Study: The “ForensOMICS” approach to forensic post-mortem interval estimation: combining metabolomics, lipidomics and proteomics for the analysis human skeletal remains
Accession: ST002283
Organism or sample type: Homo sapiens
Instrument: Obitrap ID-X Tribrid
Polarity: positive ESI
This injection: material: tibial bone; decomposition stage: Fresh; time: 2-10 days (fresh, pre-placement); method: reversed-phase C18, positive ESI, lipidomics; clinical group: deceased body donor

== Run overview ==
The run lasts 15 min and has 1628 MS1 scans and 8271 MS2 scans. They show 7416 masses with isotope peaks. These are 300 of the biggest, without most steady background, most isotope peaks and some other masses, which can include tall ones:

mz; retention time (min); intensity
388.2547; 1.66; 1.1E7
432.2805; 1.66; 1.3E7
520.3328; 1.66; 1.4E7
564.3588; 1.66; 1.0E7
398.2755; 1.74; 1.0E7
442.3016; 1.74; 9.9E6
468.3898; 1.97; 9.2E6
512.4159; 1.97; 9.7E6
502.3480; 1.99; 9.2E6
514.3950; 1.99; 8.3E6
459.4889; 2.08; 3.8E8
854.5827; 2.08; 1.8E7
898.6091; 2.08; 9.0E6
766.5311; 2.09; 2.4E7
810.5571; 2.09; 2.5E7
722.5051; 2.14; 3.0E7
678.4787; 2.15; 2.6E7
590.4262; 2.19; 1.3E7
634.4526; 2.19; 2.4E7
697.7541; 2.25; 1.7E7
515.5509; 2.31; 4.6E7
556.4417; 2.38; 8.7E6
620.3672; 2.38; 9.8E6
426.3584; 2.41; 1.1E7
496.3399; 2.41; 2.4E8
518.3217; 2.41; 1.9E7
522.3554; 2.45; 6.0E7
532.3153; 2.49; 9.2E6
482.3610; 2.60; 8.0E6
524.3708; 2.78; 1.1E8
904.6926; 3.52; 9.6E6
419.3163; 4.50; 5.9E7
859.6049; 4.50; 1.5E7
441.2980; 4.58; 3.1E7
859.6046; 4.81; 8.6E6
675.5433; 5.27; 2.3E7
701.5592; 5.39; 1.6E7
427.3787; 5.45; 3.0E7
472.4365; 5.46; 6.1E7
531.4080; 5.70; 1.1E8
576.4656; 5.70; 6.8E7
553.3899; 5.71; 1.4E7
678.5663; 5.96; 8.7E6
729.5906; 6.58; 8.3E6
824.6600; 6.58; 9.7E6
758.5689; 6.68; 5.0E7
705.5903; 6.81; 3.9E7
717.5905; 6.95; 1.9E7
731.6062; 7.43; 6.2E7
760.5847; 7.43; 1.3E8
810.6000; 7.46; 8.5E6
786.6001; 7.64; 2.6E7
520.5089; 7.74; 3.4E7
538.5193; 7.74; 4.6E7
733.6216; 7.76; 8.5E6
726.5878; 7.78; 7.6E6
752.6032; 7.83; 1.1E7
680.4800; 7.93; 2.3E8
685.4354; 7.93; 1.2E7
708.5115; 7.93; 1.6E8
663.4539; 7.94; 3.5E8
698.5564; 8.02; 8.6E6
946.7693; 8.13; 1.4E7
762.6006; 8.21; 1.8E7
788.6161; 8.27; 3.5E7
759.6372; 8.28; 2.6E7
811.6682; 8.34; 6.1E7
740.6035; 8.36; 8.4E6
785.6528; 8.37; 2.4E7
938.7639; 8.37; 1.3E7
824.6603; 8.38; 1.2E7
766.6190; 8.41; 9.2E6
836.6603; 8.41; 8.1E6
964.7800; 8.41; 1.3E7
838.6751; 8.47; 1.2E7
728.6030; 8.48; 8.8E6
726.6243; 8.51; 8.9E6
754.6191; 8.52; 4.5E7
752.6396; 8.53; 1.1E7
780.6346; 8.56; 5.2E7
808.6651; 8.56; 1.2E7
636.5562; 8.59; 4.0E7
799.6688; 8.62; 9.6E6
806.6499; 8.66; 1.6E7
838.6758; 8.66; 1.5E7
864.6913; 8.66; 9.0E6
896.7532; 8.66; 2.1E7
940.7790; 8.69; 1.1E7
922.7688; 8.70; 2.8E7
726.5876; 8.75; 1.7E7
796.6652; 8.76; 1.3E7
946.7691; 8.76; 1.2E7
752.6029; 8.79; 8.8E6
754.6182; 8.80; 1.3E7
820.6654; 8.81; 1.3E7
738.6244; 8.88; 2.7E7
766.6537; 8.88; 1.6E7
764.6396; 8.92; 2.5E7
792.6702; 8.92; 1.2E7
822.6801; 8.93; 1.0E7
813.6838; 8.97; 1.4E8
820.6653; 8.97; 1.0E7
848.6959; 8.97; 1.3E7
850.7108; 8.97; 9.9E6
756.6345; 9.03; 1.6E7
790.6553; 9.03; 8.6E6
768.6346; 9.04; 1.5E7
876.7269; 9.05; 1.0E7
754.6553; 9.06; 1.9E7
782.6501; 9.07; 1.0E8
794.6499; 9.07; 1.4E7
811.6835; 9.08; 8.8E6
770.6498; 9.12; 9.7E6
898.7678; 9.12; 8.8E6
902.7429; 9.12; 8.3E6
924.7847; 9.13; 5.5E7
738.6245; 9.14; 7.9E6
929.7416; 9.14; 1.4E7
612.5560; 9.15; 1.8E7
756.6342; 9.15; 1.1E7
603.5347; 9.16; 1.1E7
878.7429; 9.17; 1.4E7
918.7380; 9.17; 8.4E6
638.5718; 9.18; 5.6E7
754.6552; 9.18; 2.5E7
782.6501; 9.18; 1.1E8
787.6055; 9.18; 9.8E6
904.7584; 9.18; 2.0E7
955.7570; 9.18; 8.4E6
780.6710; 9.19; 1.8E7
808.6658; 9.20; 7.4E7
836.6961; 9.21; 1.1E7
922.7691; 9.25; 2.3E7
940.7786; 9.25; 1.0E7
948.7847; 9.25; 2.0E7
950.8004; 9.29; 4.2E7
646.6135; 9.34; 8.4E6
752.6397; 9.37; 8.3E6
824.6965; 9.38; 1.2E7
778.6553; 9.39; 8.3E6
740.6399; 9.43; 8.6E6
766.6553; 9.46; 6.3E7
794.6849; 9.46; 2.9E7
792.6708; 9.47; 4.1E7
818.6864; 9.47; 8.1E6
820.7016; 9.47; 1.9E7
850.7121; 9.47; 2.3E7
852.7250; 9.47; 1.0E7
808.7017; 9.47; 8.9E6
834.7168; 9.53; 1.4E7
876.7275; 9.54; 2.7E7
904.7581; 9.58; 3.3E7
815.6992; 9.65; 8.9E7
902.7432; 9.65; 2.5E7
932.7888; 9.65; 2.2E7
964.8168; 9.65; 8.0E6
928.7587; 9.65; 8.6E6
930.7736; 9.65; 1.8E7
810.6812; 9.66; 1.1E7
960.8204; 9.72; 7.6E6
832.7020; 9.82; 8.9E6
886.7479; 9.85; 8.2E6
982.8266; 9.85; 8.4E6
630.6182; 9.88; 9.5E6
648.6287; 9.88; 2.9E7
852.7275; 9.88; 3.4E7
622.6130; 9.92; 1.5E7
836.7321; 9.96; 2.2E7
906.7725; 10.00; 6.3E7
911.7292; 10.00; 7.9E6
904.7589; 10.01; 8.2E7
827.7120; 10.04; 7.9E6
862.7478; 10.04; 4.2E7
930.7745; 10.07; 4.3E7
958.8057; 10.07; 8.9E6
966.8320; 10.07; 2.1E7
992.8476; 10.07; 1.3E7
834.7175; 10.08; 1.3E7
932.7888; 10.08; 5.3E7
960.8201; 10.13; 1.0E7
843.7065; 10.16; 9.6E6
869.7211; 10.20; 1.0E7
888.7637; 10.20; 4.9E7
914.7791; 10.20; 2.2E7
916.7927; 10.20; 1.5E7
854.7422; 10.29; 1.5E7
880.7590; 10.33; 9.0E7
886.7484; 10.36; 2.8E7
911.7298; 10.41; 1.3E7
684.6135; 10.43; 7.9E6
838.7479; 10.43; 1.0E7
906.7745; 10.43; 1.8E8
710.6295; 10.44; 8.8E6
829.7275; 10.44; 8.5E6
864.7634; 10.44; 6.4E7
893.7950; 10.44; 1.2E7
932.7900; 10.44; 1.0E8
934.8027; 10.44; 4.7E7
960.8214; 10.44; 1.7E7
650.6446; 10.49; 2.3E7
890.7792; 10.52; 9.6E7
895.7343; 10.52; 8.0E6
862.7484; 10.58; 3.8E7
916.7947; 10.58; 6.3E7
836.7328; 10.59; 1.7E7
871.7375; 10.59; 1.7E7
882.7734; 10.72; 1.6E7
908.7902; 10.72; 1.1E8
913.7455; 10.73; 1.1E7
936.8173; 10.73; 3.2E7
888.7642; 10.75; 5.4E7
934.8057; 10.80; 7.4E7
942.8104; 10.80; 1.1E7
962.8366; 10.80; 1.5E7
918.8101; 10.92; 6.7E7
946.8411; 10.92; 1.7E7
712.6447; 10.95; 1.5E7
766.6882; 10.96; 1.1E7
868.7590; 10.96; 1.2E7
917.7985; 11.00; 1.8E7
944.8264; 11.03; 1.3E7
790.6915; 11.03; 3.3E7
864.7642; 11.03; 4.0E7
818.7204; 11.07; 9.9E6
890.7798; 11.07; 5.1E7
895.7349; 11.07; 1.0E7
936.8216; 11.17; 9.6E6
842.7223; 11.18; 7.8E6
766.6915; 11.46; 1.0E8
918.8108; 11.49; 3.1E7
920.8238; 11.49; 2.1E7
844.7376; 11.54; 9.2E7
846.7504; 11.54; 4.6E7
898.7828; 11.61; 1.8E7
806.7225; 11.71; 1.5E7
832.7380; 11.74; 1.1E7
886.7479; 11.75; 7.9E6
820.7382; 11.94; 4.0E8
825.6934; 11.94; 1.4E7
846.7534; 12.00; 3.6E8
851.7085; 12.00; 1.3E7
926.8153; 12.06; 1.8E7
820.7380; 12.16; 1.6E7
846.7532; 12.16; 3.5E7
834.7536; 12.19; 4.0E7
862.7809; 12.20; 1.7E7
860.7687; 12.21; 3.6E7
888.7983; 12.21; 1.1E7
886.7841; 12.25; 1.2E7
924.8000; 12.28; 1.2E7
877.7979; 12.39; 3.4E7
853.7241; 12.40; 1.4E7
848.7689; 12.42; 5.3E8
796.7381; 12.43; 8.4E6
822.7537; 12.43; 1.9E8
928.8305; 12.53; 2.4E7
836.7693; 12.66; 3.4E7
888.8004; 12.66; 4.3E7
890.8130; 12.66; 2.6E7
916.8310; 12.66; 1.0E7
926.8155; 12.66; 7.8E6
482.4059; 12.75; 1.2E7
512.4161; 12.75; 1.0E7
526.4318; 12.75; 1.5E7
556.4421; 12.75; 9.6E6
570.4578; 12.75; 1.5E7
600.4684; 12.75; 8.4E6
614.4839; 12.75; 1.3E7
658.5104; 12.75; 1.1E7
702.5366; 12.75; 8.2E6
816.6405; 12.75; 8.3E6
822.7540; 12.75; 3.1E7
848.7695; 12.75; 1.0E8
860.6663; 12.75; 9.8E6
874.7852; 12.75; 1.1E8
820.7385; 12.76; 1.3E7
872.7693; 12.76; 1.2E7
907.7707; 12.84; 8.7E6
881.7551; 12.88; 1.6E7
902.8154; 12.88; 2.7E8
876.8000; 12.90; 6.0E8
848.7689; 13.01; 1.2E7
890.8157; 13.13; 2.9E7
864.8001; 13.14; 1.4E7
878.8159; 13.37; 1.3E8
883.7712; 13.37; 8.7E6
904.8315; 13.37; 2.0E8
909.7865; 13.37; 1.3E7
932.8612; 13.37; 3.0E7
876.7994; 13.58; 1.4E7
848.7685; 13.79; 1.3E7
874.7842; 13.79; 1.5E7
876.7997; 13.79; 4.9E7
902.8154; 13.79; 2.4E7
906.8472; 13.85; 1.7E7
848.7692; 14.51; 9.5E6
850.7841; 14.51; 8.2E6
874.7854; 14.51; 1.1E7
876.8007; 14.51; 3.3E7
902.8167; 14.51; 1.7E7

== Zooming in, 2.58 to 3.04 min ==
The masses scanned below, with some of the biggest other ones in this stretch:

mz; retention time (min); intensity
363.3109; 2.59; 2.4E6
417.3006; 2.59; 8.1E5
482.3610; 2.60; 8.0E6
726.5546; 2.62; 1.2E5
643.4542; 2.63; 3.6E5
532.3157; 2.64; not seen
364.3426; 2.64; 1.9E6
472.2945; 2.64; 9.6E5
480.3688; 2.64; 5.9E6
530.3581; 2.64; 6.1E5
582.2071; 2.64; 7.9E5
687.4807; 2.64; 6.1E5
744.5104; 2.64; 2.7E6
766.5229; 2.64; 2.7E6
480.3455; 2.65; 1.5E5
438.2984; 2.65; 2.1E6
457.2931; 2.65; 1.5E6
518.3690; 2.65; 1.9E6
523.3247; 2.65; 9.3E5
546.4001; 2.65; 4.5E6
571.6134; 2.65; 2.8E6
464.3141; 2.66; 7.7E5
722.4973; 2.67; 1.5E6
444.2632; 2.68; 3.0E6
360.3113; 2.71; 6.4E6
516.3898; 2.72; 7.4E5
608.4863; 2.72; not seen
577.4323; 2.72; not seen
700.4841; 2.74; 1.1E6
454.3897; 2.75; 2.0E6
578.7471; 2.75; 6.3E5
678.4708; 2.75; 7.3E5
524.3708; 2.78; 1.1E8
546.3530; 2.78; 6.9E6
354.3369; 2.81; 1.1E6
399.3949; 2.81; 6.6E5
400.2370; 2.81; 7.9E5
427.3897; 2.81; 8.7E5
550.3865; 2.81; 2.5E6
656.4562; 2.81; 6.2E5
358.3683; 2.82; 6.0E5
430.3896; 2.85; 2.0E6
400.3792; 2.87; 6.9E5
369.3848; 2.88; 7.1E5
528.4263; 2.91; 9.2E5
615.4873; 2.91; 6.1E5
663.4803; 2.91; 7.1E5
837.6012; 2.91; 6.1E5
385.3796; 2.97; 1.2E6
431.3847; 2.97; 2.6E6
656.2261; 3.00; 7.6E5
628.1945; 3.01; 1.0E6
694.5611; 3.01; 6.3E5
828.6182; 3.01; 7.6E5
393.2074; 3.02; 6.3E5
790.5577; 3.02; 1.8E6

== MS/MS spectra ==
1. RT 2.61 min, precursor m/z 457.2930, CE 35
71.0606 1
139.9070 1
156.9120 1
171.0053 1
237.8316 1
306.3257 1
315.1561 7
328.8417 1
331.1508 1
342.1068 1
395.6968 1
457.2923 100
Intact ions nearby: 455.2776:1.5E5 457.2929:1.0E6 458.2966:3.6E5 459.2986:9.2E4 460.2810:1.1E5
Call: Ion C26H42NaO5+, likely [M+Na]+ of C26H42O5; structure open. This scan alone may not settle the call.
Chance of each structure for C26H42O5 [M+Na]+: 0.09 CCCCCCCCCOC(=O)c1ccccc1C(=O)OCC(CCCC)CCOC; 0.06 CCCCCCCCCOC(=O)c1ccccc1C(=O)OCCCCCCCCCO (in silico); 0.85 other
Fragment ions: 315.1561 = C17H24NaO4+; 331.1508 = C17H24NaO5+; 457.2923 = precursor

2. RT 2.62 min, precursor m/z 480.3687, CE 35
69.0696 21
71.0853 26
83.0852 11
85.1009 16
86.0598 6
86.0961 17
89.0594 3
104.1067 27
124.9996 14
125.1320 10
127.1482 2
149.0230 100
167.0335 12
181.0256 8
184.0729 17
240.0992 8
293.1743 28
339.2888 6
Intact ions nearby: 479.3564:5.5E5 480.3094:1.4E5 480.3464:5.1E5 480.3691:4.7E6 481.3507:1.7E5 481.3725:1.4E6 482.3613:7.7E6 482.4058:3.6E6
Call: Ion formula probably C28H50NO5+. This scan alone may not settle the call.
Fragment ions: 69.0696 = C5H9+; 71.0853 = C5H11+; 83.0852 = C6H11+; 85.1009 = C6H13+; 86.0598 = C4H8NO+; 86.0961 = C5H12N+; 104.1067 = C5H14NO+; 125.1320 = C9H17+; 149.0230 = C8H5O3+; 167.0335 = C8H7O4+; 293.1743 = C17H25O4+; 339.2888 = C21H39O3+

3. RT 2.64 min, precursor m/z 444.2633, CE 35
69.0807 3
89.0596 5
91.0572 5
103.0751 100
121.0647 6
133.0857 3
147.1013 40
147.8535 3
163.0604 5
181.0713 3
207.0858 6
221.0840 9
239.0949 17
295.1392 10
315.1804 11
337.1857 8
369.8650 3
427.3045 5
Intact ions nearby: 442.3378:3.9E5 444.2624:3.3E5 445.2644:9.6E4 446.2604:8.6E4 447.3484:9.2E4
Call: By mass alone: 147.1013 C7H15O3+, 121.0647 C8H9O+, 103.0751 C5H11O2+.

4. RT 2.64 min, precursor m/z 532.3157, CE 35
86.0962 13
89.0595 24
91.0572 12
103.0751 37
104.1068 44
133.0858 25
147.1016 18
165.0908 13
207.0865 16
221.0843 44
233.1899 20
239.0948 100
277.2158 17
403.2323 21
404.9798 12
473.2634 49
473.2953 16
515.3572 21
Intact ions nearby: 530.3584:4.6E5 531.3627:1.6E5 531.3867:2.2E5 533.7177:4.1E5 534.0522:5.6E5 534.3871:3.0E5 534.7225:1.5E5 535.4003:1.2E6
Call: By mass alone: 147.1016 C7H15O3+, 104.1068 C5H14NO+, 103.0751 C5H11O2+, 89.0595 C4H9O2+, 86.0962 C5H12N+. Commonly read as 104.1068 (choline), 89.0595 (polyethylene glycol unit), though other structures fit.

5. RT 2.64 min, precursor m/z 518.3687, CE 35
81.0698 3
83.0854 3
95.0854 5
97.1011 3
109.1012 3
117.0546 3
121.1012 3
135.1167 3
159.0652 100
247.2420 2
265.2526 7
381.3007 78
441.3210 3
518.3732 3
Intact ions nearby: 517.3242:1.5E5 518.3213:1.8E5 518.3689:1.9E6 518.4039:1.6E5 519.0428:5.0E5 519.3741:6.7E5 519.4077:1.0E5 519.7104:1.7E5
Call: Ion C27H52NO8+, likely [M+NH4]+ of C27H48O8; structure open.
Chance of each structure for C27H48O8 [M+NH4]+: 0.45 2,3-diacetyloxypropyl 12-acetyloxyoctadecanoate, CCCCCCC(CCCCCCCCCCC(=O)OCC(COC(C)=O)OC(C)=O)OC(C)=O; 0.07 1,3-diacetyloxypropan-2-yl 12-acetyloxyoctadecanoate, CCCCCCC(CCCCCCCCCCC(=O)OC(COC(C)=O)COC(C)=O)OC(C)=O; 0.06 CCCCCCCC(CCCCCCCCCC(=O)OCC(COC(C)=O)OC(C)=O)OC(C)=O; 0.04 2,3-diacetyloxypropyl 9-acetyloxyoctadecanoate, CCCCCCCCCC(CCCCCCCC(=O)OCC(COC(C)=O)OC(C)=O)OC(C)=O; 0.03 1,3-diacetyloxypropan-2-yl 10-acetyloxyoctadecanoate, CCCCCCCCC(CCCCCCCCC(=O)OC(COC(C)=O)COC(C)=O)OC(C)=O; 0.35 other
Fragment ions: 95.0854 = C7H11+; 159.0652 = C7H11O4+; 265.2526 = C18H33O+; 381.3007 = C23H41O4+; 518.3732 = precursor

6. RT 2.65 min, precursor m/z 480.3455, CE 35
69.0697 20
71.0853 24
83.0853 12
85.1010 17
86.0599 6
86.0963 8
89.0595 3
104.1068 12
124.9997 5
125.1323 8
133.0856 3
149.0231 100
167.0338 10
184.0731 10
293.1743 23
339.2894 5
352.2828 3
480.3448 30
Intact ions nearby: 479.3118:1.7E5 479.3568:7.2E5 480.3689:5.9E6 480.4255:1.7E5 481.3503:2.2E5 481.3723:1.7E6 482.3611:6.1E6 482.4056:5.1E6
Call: By mass alone: 125.1323 C9H17+, 104.1068 C5H14NO+, 86.0963 C5H12N+, 86.0599 C4H8NO+, 85.1010 C6H13+, 83.0853 C6H11+, 71.0853 C5H11+, 69.0697 C5H9+. The spectrum may be mixed.

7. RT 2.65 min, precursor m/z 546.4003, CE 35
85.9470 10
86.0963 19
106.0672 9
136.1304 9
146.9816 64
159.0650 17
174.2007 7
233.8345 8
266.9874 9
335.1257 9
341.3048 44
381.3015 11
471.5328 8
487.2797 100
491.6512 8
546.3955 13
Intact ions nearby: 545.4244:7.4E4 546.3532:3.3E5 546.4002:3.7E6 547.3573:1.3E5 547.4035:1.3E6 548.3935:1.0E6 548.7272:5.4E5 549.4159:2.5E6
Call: Ion formula probably C29H56NO8+. This scan alone may not settle the call.

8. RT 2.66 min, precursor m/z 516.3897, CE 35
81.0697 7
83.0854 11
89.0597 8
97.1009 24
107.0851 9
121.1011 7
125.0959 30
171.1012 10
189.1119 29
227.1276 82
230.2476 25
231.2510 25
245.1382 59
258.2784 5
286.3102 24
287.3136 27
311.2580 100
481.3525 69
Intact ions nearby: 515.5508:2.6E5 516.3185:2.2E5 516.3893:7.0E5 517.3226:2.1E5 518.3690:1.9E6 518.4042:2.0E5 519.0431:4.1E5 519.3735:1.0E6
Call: Ion formula probably C28H54NO7+. Class: Glycerolipids.
Fragment ions: 81.0697 = C6H9+; 83.0854 = C6H11+; 97.1009 = C7H13+; 107.0851 = C8H11+; 121.1011 = C9H13+; 125.0959 = C8H13O+; 171.1012 = C9H15O3+; 189.1119 = C9H17O4+; 227.1276 = C12H19O4+; 230.2476 = C14H32NO+; 245.1382 = C12H21O5+; 258.2784 = C16H36NO+; 286.3102 = C18H40NO+; 311.2580 = C19H35O3+; 481.3525 = C28H49O6+ (H2O + NH3 lost)

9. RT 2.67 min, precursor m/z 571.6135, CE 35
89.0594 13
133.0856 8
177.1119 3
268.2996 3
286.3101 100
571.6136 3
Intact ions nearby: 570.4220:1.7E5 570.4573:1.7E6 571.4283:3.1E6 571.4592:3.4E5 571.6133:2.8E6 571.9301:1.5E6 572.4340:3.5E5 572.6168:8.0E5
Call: The ion at 286.3101 would be the monomer if this is a proton-bound dimer. By mass alone: 89.0594 C4H9O2+. The spectrum may be mixed.

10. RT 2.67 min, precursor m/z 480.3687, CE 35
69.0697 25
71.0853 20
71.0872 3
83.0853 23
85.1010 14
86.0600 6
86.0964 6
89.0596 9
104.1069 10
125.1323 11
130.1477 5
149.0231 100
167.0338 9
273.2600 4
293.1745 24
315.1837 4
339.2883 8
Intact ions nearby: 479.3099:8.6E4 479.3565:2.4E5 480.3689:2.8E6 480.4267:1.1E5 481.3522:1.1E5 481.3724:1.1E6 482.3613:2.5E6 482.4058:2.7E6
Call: By mass alone: 125.1323 C9H17+, 104.1069 C5H14NO+, 89.0596 C4H9O2+, 86.0964 C5H12N+, 86.0600 C4H8NO+, 85.1010 C6H13+, 83.0853 C6H11+, 71.0853 C5H11+, 69.0697 C5H9+.

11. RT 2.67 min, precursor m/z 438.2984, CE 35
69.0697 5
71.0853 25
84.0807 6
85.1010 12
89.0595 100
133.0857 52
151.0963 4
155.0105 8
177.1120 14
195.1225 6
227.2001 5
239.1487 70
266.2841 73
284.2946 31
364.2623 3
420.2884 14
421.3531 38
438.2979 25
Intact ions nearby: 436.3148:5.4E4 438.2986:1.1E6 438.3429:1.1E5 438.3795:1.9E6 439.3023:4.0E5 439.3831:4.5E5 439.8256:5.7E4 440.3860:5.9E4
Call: Ion formula probably C21H45NO6P+.
Fragment ions: 69.0697 = C5H9+; 71.0853 = C5H11+; 84.0807 = C5H10N+; 85.1010 = C6H13+; 155.0105 = C3H8O5P+; 227.2001 = C14H27O2+; 266.2841 = C18H36N+; 284.2946 = C18H38NO+; 438.2979 = precursor

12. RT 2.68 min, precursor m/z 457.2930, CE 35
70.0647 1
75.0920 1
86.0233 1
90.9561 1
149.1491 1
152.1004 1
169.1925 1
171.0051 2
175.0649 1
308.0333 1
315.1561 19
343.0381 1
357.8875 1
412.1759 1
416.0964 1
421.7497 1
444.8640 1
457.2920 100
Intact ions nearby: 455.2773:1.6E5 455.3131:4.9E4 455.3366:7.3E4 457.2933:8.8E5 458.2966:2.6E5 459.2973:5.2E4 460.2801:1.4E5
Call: Ion C26H42NaO5+, likely [M+Na]+ of C26H42O5; structure open. This scan alone may not settle the call.
Chance of each structure for C26H42O5 [M+Na]+: 0.09 CCCCCCCCCOC(=O)c1ccccc1C(=O)OCC(CCCC)CCOC; 0.06 CCCCCCCCCOC(=O)c1ccccc1C(=O)OCCCCCCCCCO (in silico); 0.85 other
Fragment ions: 315.1561 = C17H24NaO4+; 457.2920 = precursor

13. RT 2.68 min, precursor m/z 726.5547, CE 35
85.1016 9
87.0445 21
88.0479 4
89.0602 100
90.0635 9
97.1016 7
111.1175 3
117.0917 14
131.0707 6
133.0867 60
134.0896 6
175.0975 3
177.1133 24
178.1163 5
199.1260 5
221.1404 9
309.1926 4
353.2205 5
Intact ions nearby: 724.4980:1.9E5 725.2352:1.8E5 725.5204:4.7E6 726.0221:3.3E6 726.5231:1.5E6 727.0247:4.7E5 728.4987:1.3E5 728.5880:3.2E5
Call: By mass alone: 97.1016 C7H13+, 89.0602 C4H9O2+, 87.0445 C4H7O2+, 85.1016 C6H13+. Commonly read as 89.0602 (polyethylene glycol unit), though other structures fit.

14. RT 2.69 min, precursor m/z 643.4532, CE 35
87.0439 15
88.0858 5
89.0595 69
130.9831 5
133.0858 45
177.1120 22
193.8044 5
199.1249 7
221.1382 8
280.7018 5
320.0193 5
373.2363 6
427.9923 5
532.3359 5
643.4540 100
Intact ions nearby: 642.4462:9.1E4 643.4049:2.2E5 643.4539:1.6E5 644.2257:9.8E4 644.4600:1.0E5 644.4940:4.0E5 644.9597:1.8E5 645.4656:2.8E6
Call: By mass alone: 89.0595 C4H9O2+, 87.0439 C4H7O2+. Commonly read as 89.0595 (polyethylene glycol unit), though other structures fit. The spectrum may be mixed.

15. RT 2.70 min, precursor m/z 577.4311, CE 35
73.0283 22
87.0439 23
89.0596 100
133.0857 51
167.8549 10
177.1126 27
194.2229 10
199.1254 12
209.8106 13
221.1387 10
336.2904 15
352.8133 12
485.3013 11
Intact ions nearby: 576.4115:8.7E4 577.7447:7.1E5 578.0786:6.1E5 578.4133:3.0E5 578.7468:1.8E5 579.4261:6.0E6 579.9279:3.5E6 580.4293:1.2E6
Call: By mass alone: 89.0596 C4H9O2+, 87.0439 C4H7O2+, 73.0283 C3H5O2+. Commonly read as 89.0596 (polyethylene glycol unit), though other structures fit.

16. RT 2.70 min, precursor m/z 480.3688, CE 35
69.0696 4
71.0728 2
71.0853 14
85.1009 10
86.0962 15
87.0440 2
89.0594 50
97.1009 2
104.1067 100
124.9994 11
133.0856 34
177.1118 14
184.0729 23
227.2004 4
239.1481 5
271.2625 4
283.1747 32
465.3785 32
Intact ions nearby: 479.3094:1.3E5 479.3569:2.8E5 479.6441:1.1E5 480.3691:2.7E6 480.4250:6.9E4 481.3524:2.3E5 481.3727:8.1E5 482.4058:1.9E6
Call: Ion formula probably C28H50NO5+. This scan alone may not settle the call.
Fragment ions: 71.0853 = C5H11+; 85.1009 = C6H13+; 227.2004 = C14H27O2+

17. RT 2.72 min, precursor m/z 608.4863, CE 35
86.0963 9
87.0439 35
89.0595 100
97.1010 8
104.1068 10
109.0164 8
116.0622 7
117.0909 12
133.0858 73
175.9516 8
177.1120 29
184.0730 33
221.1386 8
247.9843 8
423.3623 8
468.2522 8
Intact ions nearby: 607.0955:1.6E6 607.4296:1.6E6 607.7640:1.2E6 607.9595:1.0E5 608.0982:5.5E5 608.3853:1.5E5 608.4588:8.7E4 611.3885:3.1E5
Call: By mass alone: 117.0909 C6H13O2+, 104.1068 C5H14NO+, 97.1010 C7H13+, 89.0595 C4H9O2+, 87.0439 C4H7O2+, 86.0963 C5H12N+. Commonly read as 89.0595 (polyethylene glycol unit), though other structures fit.

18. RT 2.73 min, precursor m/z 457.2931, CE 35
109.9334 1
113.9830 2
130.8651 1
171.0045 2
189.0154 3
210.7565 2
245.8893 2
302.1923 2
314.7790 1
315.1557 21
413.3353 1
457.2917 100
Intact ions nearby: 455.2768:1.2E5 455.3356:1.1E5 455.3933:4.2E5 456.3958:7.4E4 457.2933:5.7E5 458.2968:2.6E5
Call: Ion C26H42NaO5+, likely [M+Na]+ of C26H42O5; structure open. This scan alone may not settle the call.
Fragment ions: 189.0154 = C8H6NaO4+; 315.1557 = C17H24NaO4+; 457.2917 = precursor

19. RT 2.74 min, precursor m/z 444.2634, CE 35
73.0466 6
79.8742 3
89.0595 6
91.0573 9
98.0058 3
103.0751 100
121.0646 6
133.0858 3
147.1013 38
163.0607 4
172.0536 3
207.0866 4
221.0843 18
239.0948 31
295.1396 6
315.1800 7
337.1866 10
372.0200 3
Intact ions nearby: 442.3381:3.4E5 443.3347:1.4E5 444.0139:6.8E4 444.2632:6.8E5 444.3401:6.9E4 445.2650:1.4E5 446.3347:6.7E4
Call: By mass alone: 147.1013 C7H15O3+, 121.0646 C8H9O+, 103.0751 C5H11O2+, 89.0595 C4H9O2+.

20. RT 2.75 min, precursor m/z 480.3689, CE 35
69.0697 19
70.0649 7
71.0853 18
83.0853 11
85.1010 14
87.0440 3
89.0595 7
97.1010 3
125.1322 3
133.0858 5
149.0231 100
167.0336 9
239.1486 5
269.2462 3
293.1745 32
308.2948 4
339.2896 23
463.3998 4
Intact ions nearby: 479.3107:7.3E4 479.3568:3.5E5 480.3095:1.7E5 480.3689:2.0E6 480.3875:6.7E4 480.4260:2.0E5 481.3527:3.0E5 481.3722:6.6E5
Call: Ion formula probably C28H50NO5+. This scan alone may not settle the call.
Fragment ions: 69.0697 = C5H9+; 71.0853 = C5H11+; 83.0853 = C6H11+; 85.1010 = C6H13+; 149.0231 = C8H5O3+; 167.0336 = C8H7O4+; 293.1745 = C17H25O4+; 308.2948 = C20H38NO+; 339.2896 = C21H39O3+

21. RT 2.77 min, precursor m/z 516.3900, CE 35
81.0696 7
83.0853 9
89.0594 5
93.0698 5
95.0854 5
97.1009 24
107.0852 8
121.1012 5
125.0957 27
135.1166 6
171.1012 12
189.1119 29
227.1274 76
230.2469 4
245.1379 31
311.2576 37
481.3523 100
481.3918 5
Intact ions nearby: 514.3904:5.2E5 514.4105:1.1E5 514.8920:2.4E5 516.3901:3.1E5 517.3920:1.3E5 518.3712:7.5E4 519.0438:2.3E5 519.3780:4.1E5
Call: Ion formula probably C28H54NO7+.
Fragment ions: 81.0696 = C6H9+; 83.0853 = C6H11+; 93.0698 = C7H9+; 95.0854 = C7H11+; 97.1009 = C7H13+; 107.0852 = C8H11+; 121.1012 = C9H13+; 125.0957 = C8H13O+; 135.1166 = C10H15+; 171.1012 = C9H15O3+; 189.1119 = C9H17O4+; 227.1274 = C12H19O4+; 230.2469 = C14H32NO+; 245.1379 = C12H21O5+; 311.2576 = C19H35O3+; 481.3523 = C28H49O6+ (H2O + NH3 lost)

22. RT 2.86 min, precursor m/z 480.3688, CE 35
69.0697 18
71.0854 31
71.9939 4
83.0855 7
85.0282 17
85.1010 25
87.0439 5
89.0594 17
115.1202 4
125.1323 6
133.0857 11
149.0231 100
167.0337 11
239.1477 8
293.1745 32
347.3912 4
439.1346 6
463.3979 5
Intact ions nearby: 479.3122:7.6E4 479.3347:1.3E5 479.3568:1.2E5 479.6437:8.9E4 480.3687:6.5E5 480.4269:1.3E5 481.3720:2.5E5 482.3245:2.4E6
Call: Ion formula probably C28H50NO5+. This scan alone may not settle the call.
Fragment ions: 69.0697 = C5H9+; 71.0854 = C5H11+; 83.0855 = C6H11+; 85.0282 = C4H5O2+; 85.1010 = C6H13+; 87.0439 = C4H7O2+; 125.1323 = C9H17+; 149.0231 = C8H5O3+; 167.0337 = C8H7O4+; 293.1745 = C17H25O4+

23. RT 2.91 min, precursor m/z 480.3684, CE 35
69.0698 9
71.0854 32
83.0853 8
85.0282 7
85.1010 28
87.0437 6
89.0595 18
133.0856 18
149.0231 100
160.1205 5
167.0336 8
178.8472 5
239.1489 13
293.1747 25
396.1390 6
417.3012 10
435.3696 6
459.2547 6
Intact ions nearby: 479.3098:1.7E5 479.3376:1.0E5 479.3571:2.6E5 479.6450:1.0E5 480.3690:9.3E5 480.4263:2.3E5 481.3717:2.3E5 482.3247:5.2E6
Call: Ion formula probably C28H50NO5+. This scan alone may not settle the call.
Fragment ions: 69.0698 = C5H9+; 71.0854 = C5H11+; 83.0853 = C6H11+; 85.0282 = C4H5O2+; 85.1010 = C6H13+; 87.0437 = C4H7O2+; 149.0231 = C8H5O3+; 167.0336 = C8H7O4+; 293.1747 = C17H25O4+

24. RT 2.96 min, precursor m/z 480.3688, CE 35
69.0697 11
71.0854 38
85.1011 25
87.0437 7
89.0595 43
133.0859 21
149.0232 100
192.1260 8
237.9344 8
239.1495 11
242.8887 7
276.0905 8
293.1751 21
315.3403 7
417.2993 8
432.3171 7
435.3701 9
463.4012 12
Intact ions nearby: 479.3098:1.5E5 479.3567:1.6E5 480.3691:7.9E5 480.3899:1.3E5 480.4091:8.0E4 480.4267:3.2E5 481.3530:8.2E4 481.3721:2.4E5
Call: Ion formula probably C28H50NO5+. This scan alone may not settle the call.
Fragment ions: 69.0697 = C5H9+; 71.0854 = C5H11+; 85.1011 = C6H13+; 87.0437 = C4H7O2+; 149.0232 = C8H5O3+; 293.1751 = C17H25O4+; 417.2993 = C26H41O4+

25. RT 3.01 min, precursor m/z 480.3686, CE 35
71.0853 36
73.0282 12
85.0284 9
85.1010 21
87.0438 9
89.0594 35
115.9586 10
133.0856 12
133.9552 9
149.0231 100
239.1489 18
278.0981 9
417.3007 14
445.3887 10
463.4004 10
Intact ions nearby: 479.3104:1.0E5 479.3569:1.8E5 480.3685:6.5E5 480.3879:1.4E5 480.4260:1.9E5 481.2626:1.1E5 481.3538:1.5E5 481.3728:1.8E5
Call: Ion formula probably C28H50NO5+. This scan alone may not settle the call.
Fragment ions: 71.0853 = C5H11+; 73.0282 = C3H5O2+; 85.0284 = C4H5O2+; 85.1010 = C6H13+; 87.0438 = C4H7O2+; 149.0231 = C8H5O3+; 417.3007 = C26H41O4+

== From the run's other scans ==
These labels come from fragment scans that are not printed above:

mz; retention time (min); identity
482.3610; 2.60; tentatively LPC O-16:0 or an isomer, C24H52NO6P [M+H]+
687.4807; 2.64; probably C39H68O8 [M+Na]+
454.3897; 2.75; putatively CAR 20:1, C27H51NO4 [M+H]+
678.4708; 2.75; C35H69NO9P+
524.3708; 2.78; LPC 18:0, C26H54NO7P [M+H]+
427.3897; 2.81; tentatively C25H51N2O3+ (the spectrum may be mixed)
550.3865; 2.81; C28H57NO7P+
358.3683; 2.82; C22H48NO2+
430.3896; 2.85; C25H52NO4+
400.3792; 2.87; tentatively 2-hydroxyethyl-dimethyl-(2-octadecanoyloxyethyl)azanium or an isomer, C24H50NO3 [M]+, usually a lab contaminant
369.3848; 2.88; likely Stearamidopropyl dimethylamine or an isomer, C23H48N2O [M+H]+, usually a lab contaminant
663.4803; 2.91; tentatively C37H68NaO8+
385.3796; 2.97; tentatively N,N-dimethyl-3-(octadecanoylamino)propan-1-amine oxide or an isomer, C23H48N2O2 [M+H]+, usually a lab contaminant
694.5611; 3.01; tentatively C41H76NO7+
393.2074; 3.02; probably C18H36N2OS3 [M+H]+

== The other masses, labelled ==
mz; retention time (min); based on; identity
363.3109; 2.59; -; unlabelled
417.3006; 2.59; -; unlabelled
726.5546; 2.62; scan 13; unlabelled
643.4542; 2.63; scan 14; unlabelled
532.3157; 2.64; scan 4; unlabelled
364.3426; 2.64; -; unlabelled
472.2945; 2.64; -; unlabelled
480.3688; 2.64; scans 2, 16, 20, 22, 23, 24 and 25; tentatively C28H50NO5+
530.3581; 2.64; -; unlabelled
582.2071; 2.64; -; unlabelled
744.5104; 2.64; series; probably an ethoxylated polymer, in a series 44.026 Da apart in neutral mass
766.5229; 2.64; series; probably an ethoxylated polymer, in a series 44.026 Da apart in neutral mass
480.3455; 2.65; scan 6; unlabelled
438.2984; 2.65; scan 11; tentatively C21H45NO6P+
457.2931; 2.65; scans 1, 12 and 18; probably C26H42O5 [M+Na]+
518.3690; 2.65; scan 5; probably C27H48O8 [M+NH4]+
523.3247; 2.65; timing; probably [M+Na]+ of the molecule that gives 518.3690 (C27H48O8)
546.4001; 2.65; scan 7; tentatively C29H56NO8+, in a PEG-type series, so probably a contaminant
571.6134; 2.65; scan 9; unlabelled
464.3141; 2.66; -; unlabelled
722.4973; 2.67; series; probably an ethoxylated polymer, in a series 44.026 Da apart in neutral mass
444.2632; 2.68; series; probably an ethoxylated polymer, in a series 44.026 Da apart in neutral mass
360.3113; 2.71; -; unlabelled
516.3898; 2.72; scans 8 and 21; tentatively C28H54NO7+
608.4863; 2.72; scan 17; unlabelled
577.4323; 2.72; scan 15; unlabelled
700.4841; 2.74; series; probably an ethoxylated polymer, in a series 44.026 Da apart in neutral mass
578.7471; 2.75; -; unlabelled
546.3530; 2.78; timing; probably [M+Na]+ of the molecule that gives 524.3708 (LPC 18:0)
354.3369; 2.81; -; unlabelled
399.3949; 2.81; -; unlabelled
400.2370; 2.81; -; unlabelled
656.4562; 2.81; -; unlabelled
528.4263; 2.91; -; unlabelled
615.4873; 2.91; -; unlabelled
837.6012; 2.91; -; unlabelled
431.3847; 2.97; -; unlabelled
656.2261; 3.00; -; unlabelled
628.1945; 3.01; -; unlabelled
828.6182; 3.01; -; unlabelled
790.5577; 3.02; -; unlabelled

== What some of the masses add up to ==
- At 2.65 min, 2 masses probably come from one molecule, C27H48O8: 518.3690 [M+NH4]+ and 523.3247 [M+Na]+.
- At 2.78 min, 2 masses probably come from one molecule, LPC 18:0 (C26H54NO7P): 524.3708 [M+H]+ and 546.3530 [M+Na]+.